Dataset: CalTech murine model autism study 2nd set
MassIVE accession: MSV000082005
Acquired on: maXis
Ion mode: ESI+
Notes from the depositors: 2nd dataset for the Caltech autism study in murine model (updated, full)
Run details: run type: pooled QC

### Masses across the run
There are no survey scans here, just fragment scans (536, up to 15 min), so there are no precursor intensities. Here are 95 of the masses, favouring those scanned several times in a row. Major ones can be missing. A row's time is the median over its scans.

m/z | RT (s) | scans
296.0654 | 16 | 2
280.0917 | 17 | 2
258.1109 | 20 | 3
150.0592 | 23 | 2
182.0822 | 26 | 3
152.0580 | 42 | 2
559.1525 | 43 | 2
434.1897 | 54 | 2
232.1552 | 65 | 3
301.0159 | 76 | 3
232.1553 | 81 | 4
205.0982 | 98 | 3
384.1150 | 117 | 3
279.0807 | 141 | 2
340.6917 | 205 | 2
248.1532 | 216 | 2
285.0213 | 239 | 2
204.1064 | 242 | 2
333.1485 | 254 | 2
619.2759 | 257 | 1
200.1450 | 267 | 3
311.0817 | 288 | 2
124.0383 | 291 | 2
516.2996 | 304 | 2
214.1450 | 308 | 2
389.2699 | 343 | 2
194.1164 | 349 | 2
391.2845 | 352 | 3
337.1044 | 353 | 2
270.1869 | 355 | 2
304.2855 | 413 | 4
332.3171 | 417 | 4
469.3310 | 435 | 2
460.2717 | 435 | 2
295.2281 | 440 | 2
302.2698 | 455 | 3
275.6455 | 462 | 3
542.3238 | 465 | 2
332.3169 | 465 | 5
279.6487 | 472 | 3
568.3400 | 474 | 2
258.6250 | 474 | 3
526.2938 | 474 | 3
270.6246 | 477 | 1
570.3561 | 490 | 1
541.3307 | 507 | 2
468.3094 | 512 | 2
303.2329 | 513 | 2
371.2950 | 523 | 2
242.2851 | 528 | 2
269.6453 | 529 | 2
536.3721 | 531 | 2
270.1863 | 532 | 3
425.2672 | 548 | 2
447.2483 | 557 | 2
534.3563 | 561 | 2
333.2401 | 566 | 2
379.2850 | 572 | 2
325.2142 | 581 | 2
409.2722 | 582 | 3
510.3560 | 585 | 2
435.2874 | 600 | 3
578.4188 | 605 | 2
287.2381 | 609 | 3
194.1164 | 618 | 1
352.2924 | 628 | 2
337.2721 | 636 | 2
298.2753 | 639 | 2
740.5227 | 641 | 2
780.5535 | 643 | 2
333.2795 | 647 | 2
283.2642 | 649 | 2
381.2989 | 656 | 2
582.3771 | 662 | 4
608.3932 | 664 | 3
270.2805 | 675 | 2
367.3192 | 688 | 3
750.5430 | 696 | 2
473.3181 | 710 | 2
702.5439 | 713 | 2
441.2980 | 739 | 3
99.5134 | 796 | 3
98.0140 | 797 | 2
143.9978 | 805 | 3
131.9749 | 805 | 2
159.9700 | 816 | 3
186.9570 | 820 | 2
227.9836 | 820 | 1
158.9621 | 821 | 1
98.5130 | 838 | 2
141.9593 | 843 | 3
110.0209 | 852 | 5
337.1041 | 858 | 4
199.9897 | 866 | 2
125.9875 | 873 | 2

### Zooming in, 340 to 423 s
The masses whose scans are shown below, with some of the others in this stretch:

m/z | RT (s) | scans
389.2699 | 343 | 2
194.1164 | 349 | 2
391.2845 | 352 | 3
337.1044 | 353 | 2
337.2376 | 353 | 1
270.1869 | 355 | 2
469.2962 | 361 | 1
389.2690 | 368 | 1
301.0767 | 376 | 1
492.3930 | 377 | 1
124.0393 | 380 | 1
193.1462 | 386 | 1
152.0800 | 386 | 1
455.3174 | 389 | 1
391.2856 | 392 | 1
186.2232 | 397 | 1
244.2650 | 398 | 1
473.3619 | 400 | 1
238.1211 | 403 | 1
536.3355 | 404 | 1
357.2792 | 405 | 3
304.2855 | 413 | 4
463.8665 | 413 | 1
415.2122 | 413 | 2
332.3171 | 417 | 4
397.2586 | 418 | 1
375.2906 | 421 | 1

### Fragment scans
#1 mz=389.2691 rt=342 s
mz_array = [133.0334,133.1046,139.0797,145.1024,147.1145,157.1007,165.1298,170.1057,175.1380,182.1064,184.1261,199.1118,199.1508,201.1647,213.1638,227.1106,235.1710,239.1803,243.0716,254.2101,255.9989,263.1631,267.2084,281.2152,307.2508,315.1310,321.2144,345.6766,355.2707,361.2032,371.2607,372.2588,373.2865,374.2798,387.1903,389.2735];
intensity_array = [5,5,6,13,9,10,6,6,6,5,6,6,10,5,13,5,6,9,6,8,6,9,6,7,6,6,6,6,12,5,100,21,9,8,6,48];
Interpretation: Composition C24H37O4+; not identified further. (p = 0.98).
Peak assignments:
- 145.1024: C11H13+
- 199.1118: C14H15O+ (loss of C10H22O3)
- 201.1647: C15H21+ (loss of C9H16O4)
- 213.1638: C16H21+ (loss of C8H16O4)
- 235.1710: C15H23O2+ (loss of C9H14O2)
- 239.1803: C18H23+ (loss of C6H14O4)
- 371.2607: C24H35O3+ (loss of H2O)
- 389.2735: C24H37O4+ (precursor)

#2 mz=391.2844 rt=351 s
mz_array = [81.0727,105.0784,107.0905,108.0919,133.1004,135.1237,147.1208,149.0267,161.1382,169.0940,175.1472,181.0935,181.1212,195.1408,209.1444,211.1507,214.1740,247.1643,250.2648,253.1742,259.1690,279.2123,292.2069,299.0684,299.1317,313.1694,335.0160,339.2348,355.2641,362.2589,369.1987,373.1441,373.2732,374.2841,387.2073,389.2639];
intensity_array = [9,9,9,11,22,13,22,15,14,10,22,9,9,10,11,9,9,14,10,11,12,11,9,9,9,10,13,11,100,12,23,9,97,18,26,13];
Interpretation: Composition C24H39O4+; not identified further.

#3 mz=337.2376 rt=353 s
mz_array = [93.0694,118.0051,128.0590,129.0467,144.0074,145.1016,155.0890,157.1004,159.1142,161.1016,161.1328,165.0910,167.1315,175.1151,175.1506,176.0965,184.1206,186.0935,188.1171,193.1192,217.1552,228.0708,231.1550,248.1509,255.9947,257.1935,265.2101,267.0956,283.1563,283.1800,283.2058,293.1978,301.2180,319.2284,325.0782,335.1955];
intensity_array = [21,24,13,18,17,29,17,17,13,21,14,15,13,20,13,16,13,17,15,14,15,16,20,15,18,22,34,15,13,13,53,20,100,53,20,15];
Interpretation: Composition C20H33O4+; not identified further.

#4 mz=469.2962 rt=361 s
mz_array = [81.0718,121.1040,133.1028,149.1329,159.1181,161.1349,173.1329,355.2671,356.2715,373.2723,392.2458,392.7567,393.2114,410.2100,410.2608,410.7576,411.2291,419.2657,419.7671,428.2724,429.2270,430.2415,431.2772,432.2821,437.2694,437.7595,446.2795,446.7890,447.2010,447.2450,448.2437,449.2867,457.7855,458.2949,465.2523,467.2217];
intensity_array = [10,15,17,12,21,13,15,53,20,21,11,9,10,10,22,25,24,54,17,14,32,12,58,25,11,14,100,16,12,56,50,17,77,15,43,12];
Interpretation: Tentative composition C29H41O5+. Much of the strong signal is not assigned to this ion.

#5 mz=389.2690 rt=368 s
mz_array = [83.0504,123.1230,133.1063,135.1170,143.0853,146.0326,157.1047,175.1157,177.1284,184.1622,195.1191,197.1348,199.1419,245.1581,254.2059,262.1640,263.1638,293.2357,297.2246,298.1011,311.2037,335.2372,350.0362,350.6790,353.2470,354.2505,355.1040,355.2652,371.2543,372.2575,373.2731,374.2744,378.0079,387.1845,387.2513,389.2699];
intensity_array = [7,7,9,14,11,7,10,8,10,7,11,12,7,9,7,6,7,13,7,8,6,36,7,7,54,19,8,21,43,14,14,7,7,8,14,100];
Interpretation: Composition C24H37O4+; not identified further.

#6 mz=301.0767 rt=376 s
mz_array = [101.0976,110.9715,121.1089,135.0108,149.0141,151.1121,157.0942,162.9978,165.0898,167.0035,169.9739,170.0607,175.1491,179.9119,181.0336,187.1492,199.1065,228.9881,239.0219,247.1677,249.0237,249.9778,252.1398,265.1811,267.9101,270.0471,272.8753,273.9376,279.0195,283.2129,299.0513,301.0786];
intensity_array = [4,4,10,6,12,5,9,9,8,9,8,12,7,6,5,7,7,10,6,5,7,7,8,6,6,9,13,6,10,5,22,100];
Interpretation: Tentative composition C18H15NaOP+. Another ion of the same compound would help confirm this.

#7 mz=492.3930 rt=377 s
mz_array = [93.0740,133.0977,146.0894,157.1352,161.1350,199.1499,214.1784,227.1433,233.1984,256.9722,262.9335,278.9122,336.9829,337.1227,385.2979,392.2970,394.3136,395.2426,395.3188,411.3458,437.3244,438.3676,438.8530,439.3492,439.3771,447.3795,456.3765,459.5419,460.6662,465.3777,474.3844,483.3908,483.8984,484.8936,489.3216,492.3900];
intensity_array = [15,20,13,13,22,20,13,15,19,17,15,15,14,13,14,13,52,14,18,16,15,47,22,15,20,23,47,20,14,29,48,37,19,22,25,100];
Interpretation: Losses from the precursor: H2O to 474.3844. Low-mass fragments fit 133.0977 C5H13N2O2+. No confident formula. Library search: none.

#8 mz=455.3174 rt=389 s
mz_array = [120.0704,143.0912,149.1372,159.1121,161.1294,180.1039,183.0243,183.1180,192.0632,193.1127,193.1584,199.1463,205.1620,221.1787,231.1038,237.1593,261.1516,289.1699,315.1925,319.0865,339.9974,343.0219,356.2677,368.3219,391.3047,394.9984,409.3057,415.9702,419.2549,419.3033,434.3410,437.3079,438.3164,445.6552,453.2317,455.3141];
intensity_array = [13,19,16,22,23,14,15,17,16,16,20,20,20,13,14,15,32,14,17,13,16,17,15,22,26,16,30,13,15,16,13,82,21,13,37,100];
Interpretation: Losses from the precursor: H2O to 437.3079. Low-mass fragments fit 161.1294 C7H17N2O2+. No confident formula. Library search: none.

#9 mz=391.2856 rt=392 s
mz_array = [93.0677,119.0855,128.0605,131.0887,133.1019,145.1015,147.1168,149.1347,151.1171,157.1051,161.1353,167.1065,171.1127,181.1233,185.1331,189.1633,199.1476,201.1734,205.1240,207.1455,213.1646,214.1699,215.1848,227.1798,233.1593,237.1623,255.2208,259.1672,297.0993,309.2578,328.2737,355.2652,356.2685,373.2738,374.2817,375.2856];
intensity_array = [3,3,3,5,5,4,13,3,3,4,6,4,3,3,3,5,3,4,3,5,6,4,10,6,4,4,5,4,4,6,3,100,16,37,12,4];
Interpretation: Composition C24H39O4+; not identified further. (p = 1.00). Likely class: Steroids and steroid derivatives.
Peak assignments:
- 133.1019: C10H13+
- 145.1015: C11H13+
- 147.1168: C11H15+
- 213.1646: C16H21+ (loss of C8H18O4)
- 227.1798: C17H23+ (loss of C7H16O4)
- 309.2578: C23H33+
- 355.2652: C24H35O2+ (loss of 2 H2O)
- 373.2738: C24H37O3+ (loss of H2O)
- 374.2817: C24H38O3+•

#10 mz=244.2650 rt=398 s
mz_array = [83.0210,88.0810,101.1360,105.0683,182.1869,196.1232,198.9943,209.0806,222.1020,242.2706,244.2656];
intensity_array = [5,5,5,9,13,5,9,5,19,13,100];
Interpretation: Tentative composition C15H34NO+. This scan alone may not settle the call.

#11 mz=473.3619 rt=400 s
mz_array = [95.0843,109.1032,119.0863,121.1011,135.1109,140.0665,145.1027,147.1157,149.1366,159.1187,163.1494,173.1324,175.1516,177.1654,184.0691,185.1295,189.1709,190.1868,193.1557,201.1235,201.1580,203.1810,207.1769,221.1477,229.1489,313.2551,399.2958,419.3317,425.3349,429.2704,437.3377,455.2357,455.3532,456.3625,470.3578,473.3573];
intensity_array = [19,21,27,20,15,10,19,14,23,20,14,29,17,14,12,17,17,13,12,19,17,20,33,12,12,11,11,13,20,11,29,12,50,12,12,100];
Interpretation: Losses from the precursor: H2O to 455.3532, 3 H2O to 419.3317. Low-mass fragments fit 163.1494 C12H19+, 145.1027 C11H13+, 121.1011 C9H13+, 119.0863 C9H11+. No confident formula. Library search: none.

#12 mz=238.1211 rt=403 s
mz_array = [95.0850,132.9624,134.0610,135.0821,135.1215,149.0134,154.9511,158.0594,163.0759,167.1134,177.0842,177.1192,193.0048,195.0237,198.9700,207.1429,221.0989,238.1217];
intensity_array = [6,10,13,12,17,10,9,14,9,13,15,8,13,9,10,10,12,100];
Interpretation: Tentative composition C14H17NNaO+. Another ion of the same compound would help confirm this.

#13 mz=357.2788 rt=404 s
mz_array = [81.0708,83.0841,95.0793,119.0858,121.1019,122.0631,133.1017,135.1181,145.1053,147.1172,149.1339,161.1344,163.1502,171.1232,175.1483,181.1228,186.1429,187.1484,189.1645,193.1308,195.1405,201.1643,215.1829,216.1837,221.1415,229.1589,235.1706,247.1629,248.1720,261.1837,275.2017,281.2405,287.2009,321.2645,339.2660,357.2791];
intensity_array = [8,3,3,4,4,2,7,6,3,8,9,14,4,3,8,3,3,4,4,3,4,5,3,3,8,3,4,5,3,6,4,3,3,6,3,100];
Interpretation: Composition C24H37O2+; not identified further.

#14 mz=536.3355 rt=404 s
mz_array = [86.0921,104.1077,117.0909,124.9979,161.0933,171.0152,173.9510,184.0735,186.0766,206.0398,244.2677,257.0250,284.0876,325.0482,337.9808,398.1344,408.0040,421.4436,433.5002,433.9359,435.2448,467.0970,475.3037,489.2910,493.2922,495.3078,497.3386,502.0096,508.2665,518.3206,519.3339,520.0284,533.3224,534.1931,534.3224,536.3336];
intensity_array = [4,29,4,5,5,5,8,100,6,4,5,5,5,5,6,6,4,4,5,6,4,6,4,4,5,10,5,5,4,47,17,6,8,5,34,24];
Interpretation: Likely formula C26H50NO8P ([M+H]+, ion C26H51NO8P+). (p = 0.77). Likely class: Glycerophospholipids.
Peak assignments:
- 104.1077: C5H14NO+
- 117.0909: C6H13O2+
- 184.0735: C5H15NO4P+
- 536.3336: C26H51NO8P+ (precursor)

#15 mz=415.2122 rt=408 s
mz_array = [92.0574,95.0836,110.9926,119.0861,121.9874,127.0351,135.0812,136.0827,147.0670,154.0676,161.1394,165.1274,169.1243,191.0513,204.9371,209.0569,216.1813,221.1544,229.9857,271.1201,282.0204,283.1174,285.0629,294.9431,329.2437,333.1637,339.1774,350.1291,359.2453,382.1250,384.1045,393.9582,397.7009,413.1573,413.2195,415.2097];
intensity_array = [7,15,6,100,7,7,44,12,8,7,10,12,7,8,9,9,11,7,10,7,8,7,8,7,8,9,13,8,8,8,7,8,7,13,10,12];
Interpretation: Tentative composition C24H31O6+. (p = 0.80).
Peak assignments:
- 119.0861: C9H11+
- 135.0812: C9H11O+
- 165.1274: C11H17O+
- 221.1544: C14H21O2+ (loss of C10H10O4)
- 271.1201: C13H19O6+ (loss of C11H12)
- 415.2097: C24H31O6+ (precursor)
Ranked candidates:
- Dimethyldibenzylidene sorbitol, Cc1ccc(C2OC3COC(c4ccc(C)c(C)c4)OC3C(C(O)CO)O2)cc1C as [M+H]+: 21%
- CCc1ccc(C2OC3COC(c4ccc(CC)cc4)OC3C(C(O)CO)O2)cc1 as [M+H]+: 13%
- Schizandrin, COc1cc2c(c(OC)c1OC)-c1c(cc(OC)c(OC)c1OC)CC(C)(O)C(C)C2 as [M+H-H2O]+: 8%
- Cc1ccc(C2OC3COC(c4ccc(C)cc4C)OC3C(C(O)CO)O2)c(C)c1 as [M+H]+: 5%
- Cc1cccc(C2OC3COC(c4cccc(C)c4C)OC3C(C(O)CO)O2)c1C as [M+H]+: 5%
- none of these: 48%

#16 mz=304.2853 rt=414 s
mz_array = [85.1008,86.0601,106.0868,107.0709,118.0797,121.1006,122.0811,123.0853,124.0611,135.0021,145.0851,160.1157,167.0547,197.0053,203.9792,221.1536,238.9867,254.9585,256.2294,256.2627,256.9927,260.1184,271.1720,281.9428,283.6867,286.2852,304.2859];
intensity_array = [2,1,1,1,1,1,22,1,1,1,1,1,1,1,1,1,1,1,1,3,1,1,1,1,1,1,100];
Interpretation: Composition C17H38NO3+; not identified further. (p = 0.94).
Peak assignments:
- 85.1008: C6H13+
- 86.0601: C4H8NO+
- 122.0811: C4H12NO3+ (loss of C13H26)
- 304.2859: C17H38NO3+ (precursor)

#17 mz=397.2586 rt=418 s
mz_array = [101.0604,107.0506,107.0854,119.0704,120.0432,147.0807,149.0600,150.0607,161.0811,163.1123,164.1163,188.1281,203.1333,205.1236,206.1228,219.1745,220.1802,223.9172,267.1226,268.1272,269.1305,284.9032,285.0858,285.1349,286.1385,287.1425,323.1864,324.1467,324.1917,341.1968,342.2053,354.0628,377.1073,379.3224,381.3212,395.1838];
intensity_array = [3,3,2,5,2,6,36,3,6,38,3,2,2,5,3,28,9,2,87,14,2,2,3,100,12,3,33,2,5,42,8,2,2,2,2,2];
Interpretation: [M+H]+ of C22H36O6; a weak lead is CC(C)(C)c1cc(CCC(=O)OCC(CO)(CO)CO)cc(C(C)(C)C)c1O or something close to it. (p = 0.53). Likely class: Fatty Acyls.
Peak assignments:
- 119.0704: C5H11O3+
- 147.0807: C10H11O+
- 149.0600: C9H9O2+
- 161.0811: C7H13O4+
- 163.1123: C11H15O+
- 205.1236: C13H17O2+ (loss of C9H20O4)
- 219.1745: C15H23O+ (loss of C7H14O5)
- 267.1226: C14H19O5+ (loss of C8H18O)
- 285.1349: C14H21O6+ (loss of C8H16)
- 323.1864: C18H27O5+ (loss of C4H10O)
- 341.1968: C18H29O6+ (loss of C4H8)
Ranked candidates for C22H36O6 [M+H]+:
- CC(C)(C)c1cc(CCC(=O)OCC(CO)(CO)CO)cc(C(C)(C)C)c1O: 45%
- none of these: 55%

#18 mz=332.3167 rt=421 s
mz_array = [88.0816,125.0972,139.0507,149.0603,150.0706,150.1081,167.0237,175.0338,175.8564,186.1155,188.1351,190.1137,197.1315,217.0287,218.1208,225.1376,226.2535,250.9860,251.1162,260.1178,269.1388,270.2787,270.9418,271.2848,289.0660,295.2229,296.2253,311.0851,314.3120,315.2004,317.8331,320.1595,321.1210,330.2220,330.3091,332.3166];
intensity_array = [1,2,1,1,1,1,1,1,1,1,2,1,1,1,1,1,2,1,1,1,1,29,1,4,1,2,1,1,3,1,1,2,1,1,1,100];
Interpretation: Tentative composition C19H42NO3+.

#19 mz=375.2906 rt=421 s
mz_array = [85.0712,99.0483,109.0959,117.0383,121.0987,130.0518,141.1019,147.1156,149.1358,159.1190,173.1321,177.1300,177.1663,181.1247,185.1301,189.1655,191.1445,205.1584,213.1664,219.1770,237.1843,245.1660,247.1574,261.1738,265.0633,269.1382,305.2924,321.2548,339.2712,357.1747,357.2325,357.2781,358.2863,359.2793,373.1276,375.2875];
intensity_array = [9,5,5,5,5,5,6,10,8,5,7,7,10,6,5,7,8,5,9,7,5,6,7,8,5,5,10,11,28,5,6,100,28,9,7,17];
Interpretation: Composition C24H39O3+; not identified further.

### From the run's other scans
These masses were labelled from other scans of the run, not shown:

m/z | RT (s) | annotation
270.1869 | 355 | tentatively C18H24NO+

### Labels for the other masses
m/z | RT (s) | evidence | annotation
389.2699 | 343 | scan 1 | C24H37O4+
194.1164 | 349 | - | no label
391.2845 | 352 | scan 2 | probably C24H39O4+
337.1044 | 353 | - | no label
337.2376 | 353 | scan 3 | probably C20H33O4+
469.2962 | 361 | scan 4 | tentatively C29H41O5+ (the spectrum may be mixed)
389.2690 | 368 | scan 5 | probably C24H37O4+
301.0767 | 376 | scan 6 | tentatively C18H15NaOP+
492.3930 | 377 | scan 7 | no label
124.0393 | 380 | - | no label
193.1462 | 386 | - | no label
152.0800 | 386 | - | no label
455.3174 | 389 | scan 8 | no label
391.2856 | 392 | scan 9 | C24H39O4+
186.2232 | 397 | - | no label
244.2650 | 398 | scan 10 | tentatively C15H34NO+
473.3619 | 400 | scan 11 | no label
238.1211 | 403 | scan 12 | tentatively C14H17NNaO+
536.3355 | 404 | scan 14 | probably C26H50NO8P [M+H]+
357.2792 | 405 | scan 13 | probably C24H37O2+
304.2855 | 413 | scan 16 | C17H38NO3+
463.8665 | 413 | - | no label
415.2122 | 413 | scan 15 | tentatively C24H31O6+
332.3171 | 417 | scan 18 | tentatively C19H42NO3+
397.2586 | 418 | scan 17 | tentatively CC(C)(C)c1cc(CCC(=O)OCC(CO)(CO)CO)cc(C(C)(C)C)c1O or an isomer, C22H36O6 [M+H]+, usually a lab contaminant
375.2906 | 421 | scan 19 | probably C24H39O3+